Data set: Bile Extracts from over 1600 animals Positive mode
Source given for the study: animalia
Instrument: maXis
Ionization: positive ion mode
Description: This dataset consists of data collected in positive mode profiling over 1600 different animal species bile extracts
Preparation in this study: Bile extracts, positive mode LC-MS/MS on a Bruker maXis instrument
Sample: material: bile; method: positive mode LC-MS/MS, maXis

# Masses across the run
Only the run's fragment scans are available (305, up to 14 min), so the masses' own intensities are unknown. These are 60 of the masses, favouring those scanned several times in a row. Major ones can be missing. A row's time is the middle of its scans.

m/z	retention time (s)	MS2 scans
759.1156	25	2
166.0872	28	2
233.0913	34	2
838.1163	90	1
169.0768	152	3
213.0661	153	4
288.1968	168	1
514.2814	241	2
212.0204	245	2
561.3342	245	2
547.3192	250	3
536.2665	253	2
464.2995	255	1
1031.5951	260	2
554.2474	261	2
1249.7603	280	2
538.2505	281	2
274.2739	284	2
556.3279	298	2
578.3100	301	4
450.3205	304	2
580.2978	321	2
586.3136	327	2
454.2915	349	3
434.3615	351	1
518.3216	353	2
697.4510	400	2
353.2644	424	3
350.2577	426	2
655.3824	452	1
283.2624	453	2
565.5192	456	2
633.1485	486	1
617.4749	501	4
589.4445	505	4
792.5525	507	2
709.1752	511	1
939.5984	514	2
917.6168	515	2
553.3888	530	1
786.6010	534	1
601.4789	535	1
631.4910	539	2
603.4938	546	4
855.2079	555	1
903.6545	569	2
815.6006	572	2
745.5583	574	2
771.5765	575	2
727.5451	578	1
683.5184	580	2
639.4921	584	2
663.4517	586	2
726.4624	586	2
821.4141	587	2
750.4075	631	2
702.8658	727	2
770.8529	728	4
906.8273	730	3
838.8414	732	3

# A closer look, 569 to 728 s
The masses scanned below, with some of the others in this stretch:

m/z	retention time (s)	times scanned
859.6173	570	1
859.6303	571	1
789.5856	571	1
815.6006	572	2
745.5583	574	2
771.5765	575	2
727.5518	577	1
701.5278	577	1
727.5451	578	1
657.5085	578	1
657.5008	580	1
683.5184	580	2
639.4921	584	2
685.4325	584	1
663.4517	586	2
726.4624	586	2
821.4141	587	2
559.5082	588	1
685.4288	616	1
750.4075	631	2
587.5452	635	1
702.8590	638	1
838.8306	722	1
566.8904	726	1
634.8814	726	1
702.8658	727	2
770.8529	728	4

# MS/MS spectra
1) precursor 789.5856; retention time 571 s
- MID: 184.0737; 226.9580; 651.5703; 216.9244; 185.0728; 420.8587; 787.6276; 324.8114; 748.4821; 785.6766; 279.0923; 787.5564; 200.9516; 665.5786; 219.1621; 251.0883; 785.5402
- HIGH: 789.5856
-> Tentative composition C46H82N2O6P+. A better scan would help confirm this.

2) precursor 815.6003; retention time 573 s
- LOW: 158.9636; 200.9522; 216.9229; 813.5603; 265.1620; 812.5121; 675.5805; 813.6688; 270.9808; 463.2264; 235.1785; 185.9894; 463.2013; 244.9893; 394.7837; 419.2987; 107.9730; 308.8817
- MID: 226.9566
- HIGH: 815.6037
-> Tentative composition C48H84N2O6P+. A better scan would help confirm this.

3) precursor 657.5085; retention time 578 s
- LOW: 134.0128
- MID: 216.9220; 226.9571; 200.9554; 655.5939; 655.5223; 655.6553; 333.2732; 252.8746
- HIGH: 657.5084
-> Tentative composition C39H70NaO6+. A better scan would help confirm this.

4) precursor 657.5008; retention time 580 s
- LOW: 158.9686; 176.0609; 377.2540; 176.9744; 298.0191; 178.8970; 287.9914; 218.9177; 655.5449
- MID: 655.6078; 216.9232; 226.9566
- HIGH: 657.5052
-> Tentative composition C39H70NaO6+. A better scan would help confirm this.

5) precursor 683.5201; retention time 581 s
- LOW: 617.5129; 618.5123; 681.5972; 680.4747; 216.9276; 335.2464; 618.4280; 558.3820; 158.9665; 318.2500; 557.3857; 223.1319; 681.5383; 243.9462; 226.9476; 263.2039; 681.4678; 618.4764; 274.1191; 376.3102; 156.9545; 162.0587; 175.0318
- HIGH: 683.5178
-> Tentative composition C36H72N2NaO8+. This ion alone may not settle the call.

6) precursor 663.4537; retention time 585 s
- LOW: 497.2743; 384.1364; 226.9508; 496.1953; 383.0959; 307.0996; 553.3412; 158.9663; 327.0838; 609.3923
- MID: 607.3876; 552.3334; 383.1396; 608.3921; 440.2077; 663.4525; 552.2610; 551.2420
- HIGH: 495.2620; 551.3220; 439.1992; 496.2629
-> Ion formula C42H64O4P+; adduct and structure open. A better scan would help confirm this.

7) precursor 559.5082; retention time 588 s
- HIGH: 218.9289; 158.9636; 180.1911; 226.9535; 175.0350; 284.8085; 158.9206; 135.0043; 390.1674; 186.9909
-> Reads as inorganic or metal-containing ion. A better scan would help confirm this.

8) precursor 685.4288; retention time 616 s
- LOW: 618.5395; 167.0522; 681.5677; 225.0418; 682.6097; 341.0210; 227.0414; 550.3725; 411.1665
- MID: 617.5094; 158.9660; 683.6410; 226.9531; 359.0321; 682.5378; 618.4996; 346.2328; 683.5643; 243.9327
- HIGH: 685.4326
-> Reads as siloxane background ion. A better scan would help confirm this.

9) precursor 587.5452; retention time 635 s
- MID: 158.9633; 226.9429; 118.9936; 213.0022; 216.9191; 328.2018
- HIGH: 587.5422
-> Reads as inorganic or metal-containing ion. A better scan would help confirm this.

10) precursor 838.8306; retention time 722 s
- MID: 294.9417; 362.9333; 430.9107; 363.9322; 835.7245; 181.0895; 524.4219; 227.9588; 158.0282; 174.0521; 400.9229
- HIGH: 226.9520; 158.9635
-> Likely salt cluster ion: C12H8O20F6Na11+.

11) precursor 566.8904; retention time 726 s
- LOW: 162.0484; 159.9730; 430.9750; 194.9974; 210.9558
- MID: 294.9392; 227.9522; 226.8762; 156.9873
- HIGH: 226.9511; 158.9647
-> Reads as salt cluster ion.

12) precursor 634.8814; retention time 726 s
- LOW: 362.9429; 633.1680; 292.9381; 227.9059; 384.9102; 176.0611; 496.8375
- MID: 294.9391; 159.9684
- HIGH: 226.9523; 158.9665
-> Reads as inorganic or metal-containing ion.

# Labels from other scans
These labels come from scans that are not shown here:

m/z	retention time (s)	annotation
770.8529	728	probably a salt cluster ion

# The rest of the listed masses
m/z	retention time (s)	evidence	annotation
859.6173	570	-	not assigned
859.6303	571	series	probably an ethoxylated polymer, in a series with steps of C2H4O
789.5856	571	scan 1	tentatively C46H82N2O6P+
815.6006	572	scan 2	tentatively C48H84N2O6P+
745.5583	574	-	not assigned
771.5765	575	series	probably an ethoxylated polymer, in a series with steps of C2H4O
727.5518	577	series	probably an ethoxylated polymer, in a series with steps of C2H4O
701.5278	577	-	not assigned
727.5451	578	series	probably an ethoxylated polymer, in a series with steps of C2H4O
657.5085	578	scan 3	tentatively C39H70NaO6+
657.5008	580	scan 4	tentatively C39H70NaO6+
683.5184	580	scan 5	tentatively C36H72N2NaO8+
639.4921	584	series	probably an ethoxylated polymer, in a series with steps of C2H4O
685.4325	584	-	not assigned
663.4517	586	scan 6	probably C42H64O4P+
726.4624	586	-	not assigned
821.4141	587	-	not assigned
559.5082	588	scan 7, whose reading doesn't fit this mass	not assigned
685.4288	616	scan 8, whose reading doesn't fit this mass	not assigned
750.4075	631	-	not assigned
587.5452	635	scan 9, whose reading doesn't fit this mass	not assigned
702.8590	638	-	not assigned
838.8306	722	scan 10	probably a salt cluster ion
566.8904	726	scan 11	probably a salt cluster ion
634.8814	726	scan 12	probably an inorganic or metal-containing ion
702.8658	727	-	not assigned